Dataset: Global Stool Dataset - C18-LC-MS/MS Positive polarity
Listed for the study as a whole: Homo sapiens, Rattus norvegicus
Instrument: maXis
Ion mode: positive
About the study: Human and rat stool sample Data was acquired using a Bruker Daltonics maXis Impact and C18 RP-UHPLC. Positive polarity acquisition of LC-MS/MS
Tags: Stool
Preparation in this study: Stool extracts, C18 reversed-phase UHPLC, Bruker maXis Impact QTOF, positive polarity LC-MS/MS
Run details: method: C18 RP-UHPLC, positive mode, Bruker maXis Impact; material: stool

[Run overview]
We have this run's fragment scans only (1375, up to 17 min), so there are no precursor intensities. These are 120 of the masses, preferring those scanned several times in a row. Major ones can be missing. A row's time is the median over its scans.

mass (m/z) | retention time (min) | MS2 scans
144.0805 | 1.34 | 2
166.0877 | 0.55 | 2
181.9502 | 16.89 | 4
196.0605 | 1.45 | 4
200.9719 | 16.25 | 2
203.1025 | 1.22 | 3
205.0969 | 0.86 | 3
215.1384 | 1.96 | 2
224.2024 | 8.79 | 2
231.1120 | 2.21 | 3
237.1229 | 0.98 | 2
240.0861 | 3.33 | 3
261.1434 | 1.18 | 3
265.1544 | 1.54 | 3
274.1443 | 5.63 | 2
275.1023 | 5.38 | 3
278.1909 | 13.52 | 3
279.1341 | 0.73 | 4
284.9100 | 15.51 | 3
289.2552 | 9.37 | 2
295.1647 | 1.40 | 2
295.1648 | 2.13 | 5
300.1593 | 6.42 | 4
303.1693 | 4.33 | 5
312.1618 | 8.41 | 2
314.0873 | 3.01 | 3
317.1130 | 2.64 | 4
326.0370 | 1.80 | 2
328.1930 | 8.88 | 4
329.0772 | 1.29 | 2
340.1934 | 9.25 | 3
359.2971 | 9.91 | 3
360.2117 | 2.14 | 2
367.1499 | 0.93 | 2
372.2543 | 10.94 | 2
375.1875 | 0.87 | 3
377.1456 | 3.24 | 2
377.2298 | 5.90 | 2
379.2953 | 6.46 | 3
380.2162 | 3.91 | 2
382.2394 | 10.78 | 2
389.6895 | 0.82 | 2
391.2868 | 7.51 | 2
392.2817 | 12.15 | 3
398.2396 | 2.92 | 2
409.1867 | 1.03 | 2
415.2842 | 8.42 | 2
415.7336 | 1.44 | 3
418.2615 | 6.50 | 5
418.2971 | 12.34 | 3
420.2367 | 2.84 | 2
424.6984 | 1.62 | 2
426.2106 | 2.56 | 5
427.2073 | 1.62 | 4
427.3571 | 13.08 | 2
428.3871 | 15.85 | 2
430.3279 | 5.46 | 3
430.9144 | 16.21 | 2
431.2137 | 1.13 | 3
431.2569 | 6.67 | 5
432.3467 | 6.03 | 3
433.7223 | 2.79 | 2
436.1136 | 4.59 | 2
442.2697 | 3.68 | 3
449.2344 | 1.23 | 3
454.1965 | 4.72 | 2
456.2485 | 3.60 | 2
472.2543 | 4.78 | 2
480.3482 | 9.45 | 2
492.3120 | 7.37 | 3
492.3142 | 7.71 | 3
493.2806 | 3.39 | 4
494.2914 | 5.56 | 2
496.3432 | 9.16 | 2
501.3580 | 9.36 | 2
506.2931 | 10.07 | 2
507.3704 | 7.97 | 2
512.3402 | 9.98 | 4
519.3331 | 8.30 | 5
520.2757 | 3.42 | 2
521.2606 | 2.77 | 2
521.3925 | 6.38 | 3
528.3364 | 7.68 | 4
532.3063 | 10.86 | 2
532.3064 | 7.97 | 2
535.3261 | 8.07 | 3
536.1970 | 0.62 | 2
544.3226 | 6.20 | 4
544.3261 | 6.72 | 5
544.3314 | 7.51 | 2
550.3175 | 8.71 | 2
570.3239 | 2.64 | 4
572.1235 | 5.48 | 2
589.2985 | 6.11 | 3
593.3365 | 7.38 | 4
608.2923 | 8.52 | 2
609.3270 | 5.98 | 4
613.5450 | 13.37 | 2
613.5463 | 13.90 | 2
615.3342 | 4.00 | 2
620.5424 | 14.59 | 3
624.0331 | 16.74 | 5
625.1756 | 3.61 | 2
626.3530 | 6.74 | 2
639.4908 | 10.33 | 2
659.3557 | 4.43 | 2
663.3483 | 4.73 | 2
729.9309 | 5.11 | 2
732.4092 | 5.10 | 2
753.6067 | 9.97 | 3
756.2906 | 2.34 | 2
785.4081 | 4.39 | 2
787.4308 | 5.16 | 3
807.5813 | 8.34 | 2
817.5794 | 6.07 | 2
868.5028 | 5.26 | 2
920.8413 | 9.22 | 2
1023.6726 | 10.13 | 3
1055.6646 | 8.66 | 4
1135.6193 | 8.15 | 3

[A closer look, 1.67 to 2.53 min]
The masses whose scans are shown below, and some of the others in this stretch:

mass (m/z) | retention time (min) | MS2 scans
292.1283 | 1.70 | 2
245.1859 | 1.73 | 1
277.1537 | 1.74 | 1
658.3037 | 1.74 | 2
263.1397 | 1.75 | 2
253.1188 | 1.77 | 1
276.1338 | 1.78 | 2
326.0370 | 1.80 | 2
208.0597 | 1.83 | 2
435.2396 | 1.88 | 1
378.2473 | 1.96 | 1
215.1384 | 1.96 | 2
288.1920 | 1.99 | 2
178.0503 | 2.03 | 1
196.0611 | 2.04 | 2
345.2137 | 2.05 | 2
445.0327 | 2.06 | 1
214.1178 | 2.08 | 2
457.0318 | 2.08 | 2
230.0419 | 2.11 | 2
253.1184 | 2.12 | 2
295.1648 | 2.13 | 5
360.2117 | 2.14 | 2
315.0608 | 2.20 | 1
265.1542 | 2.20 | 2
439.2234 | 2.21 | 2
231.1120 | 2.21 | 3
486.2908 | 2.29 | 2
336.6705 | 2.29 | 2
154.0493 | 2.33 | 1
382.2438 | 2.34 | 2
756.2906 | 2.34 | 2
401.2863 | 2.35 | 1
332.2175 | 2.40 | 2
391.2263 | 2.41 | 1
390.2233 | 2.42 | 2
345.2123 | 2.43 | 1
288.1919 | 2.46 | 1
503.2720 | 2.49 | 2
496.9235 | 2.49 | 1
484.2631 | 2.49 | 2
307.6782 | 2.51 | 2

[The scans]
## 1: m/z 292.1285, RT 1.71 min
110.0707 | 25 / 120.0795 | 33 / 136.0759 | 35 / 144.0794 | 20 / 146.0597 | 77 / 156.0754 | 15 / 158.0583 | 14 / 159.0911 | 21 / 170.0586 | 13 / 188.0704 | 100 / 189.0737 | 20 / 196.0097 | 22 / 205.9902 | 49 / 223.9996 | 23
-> C14H18N3O4+; most likely C14H17N3O4 as [M+H]+. No structure assigned. This scan alone may not settle the call. Estimated probability 0.70.
Fragment ions:
  110.0707 C5H8N3+
  136.0759 C8H10NO+
  146.0597 C9H8NO+
  159.0911 C10H11N2+
  188.0704 C11H10NO2+
Candidates for C14H17N3O4 [M+H]+, with the chance of each:
  NC(CO)C(=O)NC(Cc1c[nH]c2ccccc12)C(=O)O (0.16)
  other (0.84)

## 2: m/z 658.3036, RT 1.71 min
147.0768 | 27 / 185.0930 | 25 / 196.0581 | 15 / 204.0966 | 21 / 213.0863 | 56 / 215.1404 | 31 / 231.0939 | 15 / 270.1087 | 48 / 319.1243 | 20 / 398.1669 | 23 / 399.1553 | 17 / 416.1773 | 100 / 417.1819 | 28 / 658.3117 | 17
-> [M+H]+ of C27H43N7O12; a weak lead is CC(C)CC(NC(=O)C(N)CCC(=O)O)C(=O)N1CCCC1C(=O)NC(CC(=O)O)C(=O)NCC(=O)NC(CCC(N)=O)C(=O)O or something close to it. Estimated probability 0.50.
Fragment ions:
  147.0768 C5H11N2O3+
  185.0930 C8H13N2O3+
  215.1404 C10H19N2O3+
  658.3117 C27H44N7O12+ (precursor)
Candidates for C27H43N7O12 [M+H]+, with the chance of each:
  CC(C)CC(NC(=O)C(N)CCC(=O)O)C(=O)N1CCCC1C(=O)NC(CC(=O)O)C(=O)NCC(=O)NC(CCC(N)=O)C(=O)O (0.13)
  CCC(C)C(NC(=O)C(N)CCC(=O)O)C(=O)N1CCCC1C(=O)NC(CC(=O)O)C(=O)NCC(=O)NC(CCC(N)=O)C(=O)O (in silico) (0.06)
  other (0.81)

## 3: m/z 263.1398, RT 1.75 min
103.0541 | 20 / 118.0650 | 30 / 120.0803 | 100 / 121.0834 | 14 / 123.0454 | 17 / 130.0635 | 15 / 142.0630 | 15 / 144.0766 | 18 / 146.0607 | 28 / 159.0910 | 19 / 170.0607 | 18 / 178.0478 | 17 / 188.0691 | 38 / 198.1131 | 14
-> C14H19N2O3+; most likely C14H18N2O3 as [M+H]+. No structure assigned. Estimated probability 0.80.
Fragment ions:
  103.0541 C8H7+
  118.0650 C8H8N+
  123.0454 C7H7O2+
  146.0607 C9H8NO+
  159.0910 C10H11N2+
  170.0607 C11H8NO+
  198.1131 C10H16NO3+

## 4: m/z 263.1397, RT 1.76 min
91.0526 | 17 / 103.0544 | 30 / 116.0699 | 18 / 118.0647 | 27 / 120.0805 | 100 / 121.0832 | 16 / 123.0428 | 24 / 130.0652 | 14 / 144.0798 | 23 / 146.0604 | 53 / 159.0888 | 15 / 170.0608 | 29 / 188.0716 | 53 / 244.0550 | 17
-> C14H19N2O3+; most likely C14H18N2O3 as [M+H]+. No structure assigned. Estimated probability 0.80.
Fragment ions:
  103.0544 C8H7+
  116.0699 C5H10NO2+
  118.0647 C8H8N+
  123.0428 C7H7O2+
  130.0652 C9H8N+
  144.0798 C10H10N+
  146.0604 C9H8NO+
  170.0608 C11H8NO+
  188.0716 C11H10NO2+

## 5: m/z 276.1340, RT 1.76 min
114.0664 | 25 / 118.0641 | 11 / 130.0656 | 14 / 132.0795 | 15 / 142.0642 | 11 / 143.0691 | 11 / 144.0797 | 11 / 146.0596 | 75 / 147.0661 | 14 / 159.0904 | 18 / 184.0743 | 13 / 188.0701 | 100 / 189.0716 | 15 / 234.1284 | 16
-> [M+H]+ of C14H17N3O3; a weak lead is Alanyl-tryptophan, CC(N)C(=O)NC(Cc1c[nH]c2ccccc12)C(=O)O or something close to it. Estimated probability 0.65. Likely class: Carboxylic acids and derivatives.
Fragment ions:
  114.0664 C4H8N3O+
  118.0641 C8H8N+
  130.0656 C9H8N+
  132.0795 C9H10N+
  142.0642 C10H8N+
  144.0797 C10H10N+
  146.0596 C9H8NO+
  188.0701 C11H10NO2+

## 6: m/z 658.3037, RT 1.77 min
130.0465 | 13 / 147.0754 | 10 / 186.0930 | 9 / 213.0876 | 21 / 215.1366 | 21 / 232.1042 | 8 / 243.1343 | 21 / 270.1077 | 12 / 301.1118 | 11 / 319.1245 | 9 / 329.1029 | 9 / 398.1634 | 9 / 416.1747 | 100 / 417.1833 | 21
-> C27H44N7O12+; most likely C27H43N7O12 as [M+H]+. No structure assigned. Estimated probability 0.89. Likely class: Polypeptides. This scan alone may not settle the call.
Fragment ions:
  232.1042 C7H14N5O4+
Candidates for C27H43N7O12 [M+H]+, with the chance of each:
  CC(C)CC(NC(=O)C(N)CCC(=O)O)C(=O)N1CCCC1C(=O)NC(CC(=O)O)C(=O)NCC(=O)NC(CCC(N)=O)C(=O)O (0.10)
  CCC(C)C(NC(=O)C(N)CCC(=O)O)C(=O)N1CCCC1C(=O)NC(CC(=O)O)C(=O)NCC(=O)NC(CCC(N)=O)C(=O)O (in silico) (0.05)
  other (0.85)

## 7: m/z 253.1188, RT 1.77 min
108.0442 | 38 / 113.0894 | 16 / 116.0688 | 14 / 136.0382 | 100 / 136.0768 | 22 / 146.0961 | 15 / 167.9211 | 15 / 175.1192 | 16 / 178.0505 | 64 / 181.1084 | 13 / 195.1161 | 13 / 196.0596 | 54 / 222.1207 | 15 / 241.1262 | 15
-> Tentative composition C15H18NaO2+. Another ion of the same compound would help confirm this. Much of the strong signal is not assigned to this ion.

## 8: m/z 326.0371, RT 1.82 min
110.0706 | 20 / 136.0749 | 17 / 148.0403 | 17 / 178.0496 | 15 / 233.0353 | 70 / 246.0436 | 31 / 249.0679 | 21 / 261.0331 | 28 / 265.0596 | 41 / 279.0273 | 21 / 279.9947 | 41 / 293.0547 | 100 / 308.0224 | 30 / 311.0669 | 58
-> Tentative composition C11H12N5O3S2+. This scan alone may not settle the call. Estimated probability 0.65.
Fragment ions:
  110.0706 C5H8N3+
  148.0403 C8H6NO2+
  178.0496 C9H8NO3+
  246.0436 C10H8N5OS+
  279.9947 C9H6N5O2S2+

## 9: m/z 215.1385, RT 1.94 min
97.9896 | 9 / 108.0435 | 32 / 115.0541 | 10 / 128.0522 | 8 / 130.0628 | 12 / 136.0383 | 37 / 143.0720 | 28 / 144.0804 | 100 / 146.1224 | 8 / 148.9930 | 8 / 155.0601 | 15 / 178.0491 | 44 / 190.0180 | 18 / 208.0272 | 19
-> Tentative composition C10H19N2O3+. This scan alone may not settle the call. Estimated probability 0.76.
Fragment ions:
  108.0435 C6H6NO+
  115.0541 C9H7+
  143.0720 C7H11O3+
  144.0804 C10H10N+

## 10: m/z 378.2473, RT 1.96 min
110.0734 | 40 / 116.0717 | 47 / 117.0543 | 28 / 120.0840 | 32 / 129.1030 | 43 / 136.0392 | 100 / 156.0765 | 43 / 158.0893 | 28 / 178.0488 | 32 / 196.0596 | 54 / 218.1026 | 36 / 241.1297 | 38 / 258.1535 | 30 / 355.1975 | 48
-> Low-mass fragments fit 117.0543 C5H9O3+, 116.0717 C5H10NO2+. No confident formula. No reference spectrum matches.

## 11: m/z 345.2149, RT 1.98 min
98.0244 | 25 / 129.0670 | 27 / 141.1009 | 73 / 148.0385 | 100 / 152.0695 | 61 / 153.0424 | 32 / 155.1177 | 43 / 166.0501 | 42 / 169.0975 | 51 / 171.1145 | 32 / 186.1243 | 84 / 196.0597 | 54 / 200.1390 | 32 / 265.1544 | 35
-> C15H29N4O5+; most likely C15H28N4O5 as [M+H]+. No structure assigned. This scan alone may not settle the call. Estimated probability 0.86.
Fragment ions:
  98.0244 C4H4NO2+
  129.0670 C5H9N2O2+
  155.1177 C8H15N2O+
  166.0501 C8H8NO3+
  169.0975 C8H13N2O2+
  171.1145 C8H15N2O2+
  186.1243 C8H16N3O2+
  200.1390 C9H18N3O2+

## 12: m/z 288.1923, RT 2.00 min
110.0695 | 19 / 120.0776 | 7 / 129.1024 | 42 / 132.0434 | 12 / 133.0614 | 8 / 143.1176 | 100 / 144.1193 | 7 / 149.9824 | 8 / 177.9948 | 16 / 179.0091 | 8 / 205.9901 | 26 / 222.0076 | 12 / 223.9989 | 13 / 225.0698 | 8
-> Tentative composition C13H26N3O4+. Estimated probability 0.54.
Fragment ions:
  129.1024 C6H13N2O+
  132.0434 C8H6NO+
  133.0614 C4H9N2O3+
  143.1176 C7H15N2O+

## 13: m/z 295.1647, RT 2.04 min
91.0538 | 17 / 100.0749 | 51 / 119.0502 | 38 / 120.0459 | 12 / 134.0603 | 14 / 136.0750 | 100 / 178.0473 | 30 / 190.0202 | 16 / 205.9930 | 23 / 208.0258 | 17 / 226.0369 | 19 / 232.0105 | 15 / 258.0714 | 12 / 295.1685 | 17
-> C15H23N2O4+; most likely C15H22N2O4 as [M+H]+. No structure assigned. Estimated probability 0.85. Likely class: Carboxylic acids and derivatives. This scan alone may not settle the call.
Fragment ions:
  91.0538 C7H7+
  100.0749 C5H10NO+
  119.0502 C8H7O+
  120.0459 C7H6NO+
  134.0603 C8H8NO+
  136.0750 C8H10NO+
  295.1685 C15H23N2O4+ (precursor)

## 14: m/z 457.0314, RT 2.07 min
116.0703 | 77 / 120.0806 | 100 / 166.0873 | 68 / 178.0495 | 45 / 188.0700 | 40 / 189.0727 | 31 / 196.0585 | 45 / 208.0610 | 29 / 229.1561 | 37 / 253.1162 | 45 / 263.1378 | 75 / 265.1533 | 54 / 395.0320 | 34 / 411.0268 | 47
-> Precursor loses CH2O2 to 411.0268. Low-mass fragments fit 116.0703 C5H10NO2+. No confident formula. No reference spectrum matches.

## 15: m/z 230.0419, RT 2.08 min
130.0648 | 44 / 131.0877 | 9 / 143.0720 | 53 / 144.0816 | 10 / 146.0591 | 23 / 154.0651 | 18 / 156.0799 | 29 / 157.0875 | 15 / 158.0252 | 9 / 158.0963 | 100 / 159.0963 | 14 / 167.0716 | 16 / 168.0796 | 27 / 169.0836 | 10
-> Tentative composition C10H9NNaO4+. Another ion of the same compound would help confirm this. Much of the strong signal is not assigned to this ion.

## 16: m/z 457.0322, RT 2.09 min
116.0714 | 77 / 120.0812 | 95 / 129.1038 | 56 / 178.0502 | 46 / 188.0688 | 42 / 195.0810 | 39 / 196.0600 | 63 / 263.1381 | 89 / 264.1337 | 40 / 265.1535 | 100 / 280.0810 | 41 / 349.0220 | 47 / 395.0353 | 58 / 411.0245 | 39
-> Precursor loses CH2O2 to 411.0245. Low-mass fragments fit 116.0714 C5H10NO2+. No confident formula. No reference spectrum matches.

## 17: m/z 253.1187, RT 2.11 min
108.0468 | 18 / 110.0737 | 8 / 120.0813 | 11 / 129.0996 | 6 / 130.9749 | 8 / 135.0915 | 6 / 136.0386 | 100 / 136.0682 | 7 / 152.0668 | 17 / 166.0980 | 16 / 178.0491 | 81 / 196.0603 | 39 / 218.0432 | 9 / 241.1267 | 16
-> C12H17N2O4+; most likely C12H16N2O4 as [M+H]+. No structure assigned. This scan alone may not settle the call. Estimated probability 0.84.
Fragment ions:
  135.0915 C8H11N2+
  136.0386 C7H6NO2+
  178.0491 C9H8NO3+
  196.0603 C9H10NO4+

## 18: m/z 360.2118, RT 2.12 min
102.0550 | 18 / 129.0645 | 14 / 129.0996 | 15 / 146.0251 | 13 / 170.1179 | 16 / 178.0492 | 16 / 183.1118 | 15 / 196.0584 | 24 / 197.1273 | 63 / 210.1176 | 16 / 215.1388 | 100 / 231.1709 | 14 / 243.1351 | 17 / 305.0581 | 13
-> C16H30N3O6+; most likely C16H29N3O6 as [M+H]+. No structure assigned. This scan alone may not settle the call. Estimated probability 0.76.
Fragment ions:
  102.0550 C4H8NO2+
  129.0645 C5H9N2O2+
  170.1179 C9H16NO2+
  178.0492 C9H8NO3+
  183.1118 C9H15N2O2+
  196.0584 C4H10N3O6+
  197.1273 C10H17N2O2+
  215.1388 C10H19N2O3+
  231.1709 C11H23N2O3+
  243.1351 C11H19N2O4+

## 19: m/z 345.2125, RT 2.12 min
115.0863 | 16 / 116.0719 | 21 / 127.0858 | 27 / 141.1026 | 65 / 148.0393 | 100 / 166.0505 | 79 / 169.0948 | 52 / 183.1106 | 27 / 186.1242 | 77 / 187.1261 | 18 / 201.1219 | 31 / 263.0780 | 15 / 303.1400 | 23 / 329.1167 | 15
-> Low-mass fragments fit 116.0719 C5H10NO2+, 115.0863 C5H11N2O+. No confident formula. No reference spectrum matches.

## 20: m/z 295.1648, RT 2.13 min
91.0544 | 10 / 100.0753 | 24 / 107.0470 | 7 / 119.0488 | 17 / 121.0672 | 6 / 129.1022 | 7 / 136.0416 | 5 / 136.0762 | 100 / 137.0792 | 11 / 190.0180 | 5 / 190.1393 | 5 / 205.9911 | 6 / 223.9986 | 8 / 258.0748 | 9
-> C15H23N2O4+; most likely C15H22N2O4 as [M+H]+. No structure assigned. Estimated probability 0.88.
Fragment ions:
  91.0544 C7H7+
  100.0753 C5H10NO+
  107.0470 C2H7N2O3+
  119.0488 C8H7O+
  129.1022 C6H13N2O+
  136.0762 C8H10NO+

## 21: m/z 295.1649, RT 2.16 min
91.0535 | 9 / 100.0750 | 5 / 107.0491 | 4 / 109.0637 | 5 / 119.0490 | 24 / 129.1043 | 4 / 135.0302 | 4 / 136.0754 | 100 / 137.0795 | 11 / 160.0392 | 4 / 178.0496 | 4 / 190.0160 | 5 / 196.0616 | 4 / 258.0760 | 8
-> [M+H]+ of C15H22N2O4; a weak lead is H-Tyr-Leu-OH, CC(C)CC(NC(=O)C(N)Cc1ccc(O)cc1)C(=O)O or something close to it. Estimated probability 0.59. Likely class: Carboxylic acids and derivatives.
Fragment ions:
  91.0535 C7H7+
  100.0750 C5H10NO+
  107.0491 C7H7O+
  109.0637 C7H9O+
  119.0490 C8H7O+
  136.0754 C8H10NO+
  196.0616 C9H10NO4+

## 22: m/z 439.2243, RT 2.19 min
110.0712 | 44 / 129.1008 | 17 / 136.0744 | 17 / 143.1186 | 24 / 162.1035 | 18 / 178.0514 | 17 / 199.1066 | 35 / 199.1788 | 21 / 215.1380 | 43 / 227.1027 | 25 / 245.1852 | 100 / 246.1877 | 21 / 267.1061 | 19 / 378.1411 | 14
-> No confident formula. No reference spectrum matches.

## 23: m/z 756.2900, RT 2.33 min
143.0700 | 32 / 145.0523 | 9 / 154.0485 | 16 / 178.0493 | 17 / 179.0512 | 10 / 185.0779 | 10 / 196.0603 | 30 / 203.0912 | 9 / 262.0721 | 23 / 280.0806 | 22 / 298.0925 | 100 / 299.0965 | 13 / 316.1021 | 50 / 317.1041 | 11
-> Tentative composition C31H50NO20+. Estimated probability 0.50.
Fragment ions:
  143.0700 C7H11O3+
  178.0493 C9H8NO3+
  179.0512 C13H7O+
  196.0603 C9H10NO4+
  203.0912 C9H15O5+
  262.0721 C13H12NO5+
  280.0806 C13H14NO6+
  298.0925 C13H16NO7+
  316.1021 C13H18NO8+

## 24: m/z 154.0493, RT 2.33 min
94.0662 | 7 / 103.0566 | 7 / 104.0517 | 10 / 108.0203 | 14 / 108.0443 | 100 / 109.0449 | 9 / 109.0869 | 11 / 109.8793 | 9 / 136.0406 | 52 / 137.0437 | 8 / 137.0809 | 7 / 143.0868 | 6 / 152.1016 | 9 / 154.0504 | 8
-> C7H8NO3+; most likely C7H7NO3 as [M+H]+. No structure assigned. Estimated probability 0.89.
Fragment ions:
  108.0443 C6H6NO+
  136.0406 C7H6NO2+
  154.0504 C7H8NO3+ (precursor)
Candidates for C7H7NO3 [M+H]+, with the chance of each:
  3-Hydroxyanthranilic acid, Nc1c(O)cccc1C(=O)O (0.09)
  5-Aminosalicylic acid, Nc1ccc(O)c(C(=O)O)c1 (0.04)
  other (0.87)

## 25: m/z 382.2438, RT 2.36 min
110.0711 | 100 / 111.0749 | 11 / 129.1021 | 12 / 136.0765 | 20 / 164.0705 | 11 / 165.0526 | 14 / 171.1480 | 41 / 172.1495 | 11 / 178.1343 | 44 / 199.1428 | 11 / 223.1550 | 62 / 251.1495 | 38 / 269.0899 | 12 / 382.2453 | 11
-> Tentative composition C18H32N5O4+. This scan alone may not settle the call. Estimated probability 0.70.
Fragment ions:
  110.0711 C5H8N3+
  129.1021 C6H13N2O+
  136.0765 C8H10NO+
  164.0705 C9H10NO2+
  178.1343 C10H16N3+
  223.1550 C11H19N4O+
  251.1495 C12H19N4O2+
  382.2453 C18H32N5O4+ (precursor)
Candidates for C18H31N5O4 [M+H]+, with the chance of each:
  CC(C)CC(NC(=O)C(CC(C)C)NC(=O)C(N)Cc1cnc[nH]1)C(=O)O (0.09)
  CCC(C)C(NC(=O)C(NC(=O)C(N)Cc1cnc[nH]1)C(C)CC)C(=O)O (0.08)
  CC(C)CC(N)C(=O)NC(Cc1cnc[nH]1)C(=O)NC(CC(C)C)C(=O)O (0.07)
  CCC(C)C(NC(=O)C(N)Cc1cnc[nH]1)C(=O)NC(CC(C)C)C(=O)O (0.05)
  CCC(C)C(NC(=O)C(Cc1cnc[nH]1)NC(=O)C(N)CC(C)C)C(=O)O (0.04)
  other (0.67)

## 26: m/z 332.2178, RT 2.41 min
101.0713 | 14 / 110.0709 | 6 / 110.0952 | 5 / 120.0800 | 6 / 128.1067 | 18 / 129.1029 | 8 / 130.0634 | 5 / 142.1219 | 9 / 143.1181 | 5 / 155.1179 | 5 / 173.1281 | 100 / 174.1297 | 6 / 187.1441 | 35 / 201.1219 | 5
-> C15H30N3O5+; most likely C15H29N3O5 as [M+H]+. No structure assigned. Estimated probability 0.94.
Fragment ions:
  101.0713 C4H9N2O+
  110.0709 C5H8N3+
  110.0952 C7H12N+
  128.1067 C7H14NO+
  129.1029 C6H13N2O+
  142.1219 C8H16NO+
  143.1181 C7H15N2O+
  155.1179 C8H15N2O+
  173.1281 C8H17N2O2+
  187.1441 C9H19N2O2+
  201.1219 C9H17N2O3+
Candidates for C15H29N3O5 [M+H]+, with the chance of each:
  Thr-Val-Ile, CCC(C)C(NC(=O)C(NC(=O)C(N)C(C)O)C(C)C)C(=O)O (0.19)
  Thr-Val-Leu, CC(C)CC(NC(=O)C(NC(=O)C(N)C(C)O)C(C)C)C(=O)O (0.17)
  other (0.64)

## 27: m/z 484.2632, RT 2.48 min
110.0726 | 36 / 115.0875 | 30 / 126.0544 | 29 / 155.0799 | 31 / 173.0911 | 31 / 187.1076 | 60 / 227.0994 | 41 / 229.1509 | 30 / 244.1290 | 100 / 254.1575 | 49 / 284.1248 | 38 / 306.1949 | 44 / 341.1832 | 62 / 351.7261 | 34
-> Low-mass fragments fit 115.0875 C5H11N2O+. No confident formula. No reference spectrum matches.

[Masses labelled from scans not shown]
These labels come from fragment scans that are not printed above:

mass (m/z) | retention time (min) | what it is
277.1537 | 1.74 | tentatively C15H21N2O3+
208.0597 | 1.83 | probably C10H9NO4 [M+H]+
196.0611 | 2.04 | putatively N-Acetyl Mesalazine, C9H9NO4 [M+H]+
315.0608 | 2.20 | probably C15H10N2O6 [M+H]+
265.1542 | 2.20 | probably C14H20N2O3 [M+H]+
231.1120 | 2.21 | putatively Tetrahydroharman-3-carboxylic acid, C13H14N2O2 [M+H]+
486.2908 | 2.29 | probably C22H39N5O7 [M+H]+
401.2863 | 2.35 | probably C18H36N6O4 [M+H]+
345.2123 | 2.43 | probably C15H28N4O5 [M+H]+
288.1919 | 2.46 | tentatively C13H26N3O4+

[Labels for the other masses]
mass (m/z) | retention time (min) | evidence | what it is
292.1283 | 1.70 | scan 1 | probably C14H17N3O4 [M+H]+
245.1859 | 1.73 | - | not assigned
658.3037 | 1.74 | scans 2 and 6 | tentatively CC(C)CC(NC(=O)C(N)CCC(=O)O)C(=O)N1CCCC1C(=O)NC(CC(=O)O)C(=O)NCC(=O)NC(CCC(N)=O)C(=O)O or an isomer, C27H43N7O12 [M+H]+
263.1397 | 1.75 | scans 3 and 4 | probably C14H18N2O3 [M+H]+
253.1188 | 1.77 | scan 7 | tentatively C15H18NaO2+ (the spectrum may be mixed)
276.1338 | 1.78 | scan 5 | tentatively Alanyl-tryptophan or an isomer, C14H17N3O3 [M+H]+
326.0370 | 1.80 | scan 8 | tentatively C11H12N5O3S2+
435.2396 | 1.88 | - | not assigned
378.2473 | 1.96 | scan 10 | not assigned
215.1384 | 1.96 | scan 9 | tentatively C10H19N2O3+
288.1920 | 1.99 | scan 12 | tentatively C13H26N3O4+
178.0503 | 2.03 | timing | probably [M+H-H2O]+ of the molecule that gives 196.0611 (putatively N-Acetyl Mesalazine)
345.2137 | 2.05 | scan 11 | probably C15H28N4O5 [M+H]+
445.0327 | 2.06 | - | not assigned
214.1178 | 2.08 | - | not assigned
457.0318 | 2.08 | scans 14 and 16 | not assigned
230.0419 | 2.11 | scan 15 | tentatively C10H9NNaO4+ (the spectrum may be mixed)
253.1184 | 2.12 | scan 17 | probably C12H16N2O4 [M+H]+
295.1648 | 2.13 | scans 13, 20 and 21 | tentatively H-Tyr-Leu-OH or an isomer, C15H22N2O4 [M+H]+
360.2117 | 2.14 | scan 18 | probably C16H29N3O6 [M+H]+
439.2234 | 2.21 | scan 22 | not assigned
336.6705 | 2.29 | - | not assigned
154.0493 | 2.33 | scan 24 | probably C7H7NO3 [M+H]+
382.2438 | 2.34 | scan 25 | tentatively C18H32N5O4+
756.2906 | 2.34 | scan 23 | tentatively C31H50NO20+
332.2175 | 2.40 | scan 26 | probably C15H29N3O5 [M+H]+
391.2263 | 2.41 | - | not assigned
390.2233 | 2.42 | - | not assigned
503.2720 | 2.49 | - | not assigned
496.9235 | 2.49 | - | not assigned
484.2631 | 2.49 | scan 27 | not assigned
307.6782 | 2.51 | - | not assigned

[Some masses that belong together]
- At 2.04 min, 2 masses probably come from one molecule, putatively N-Acetyl Mesalazine (C9H9NO4): 196.0611 [M+H]+ and 178.0503 [M+H-H2O]+.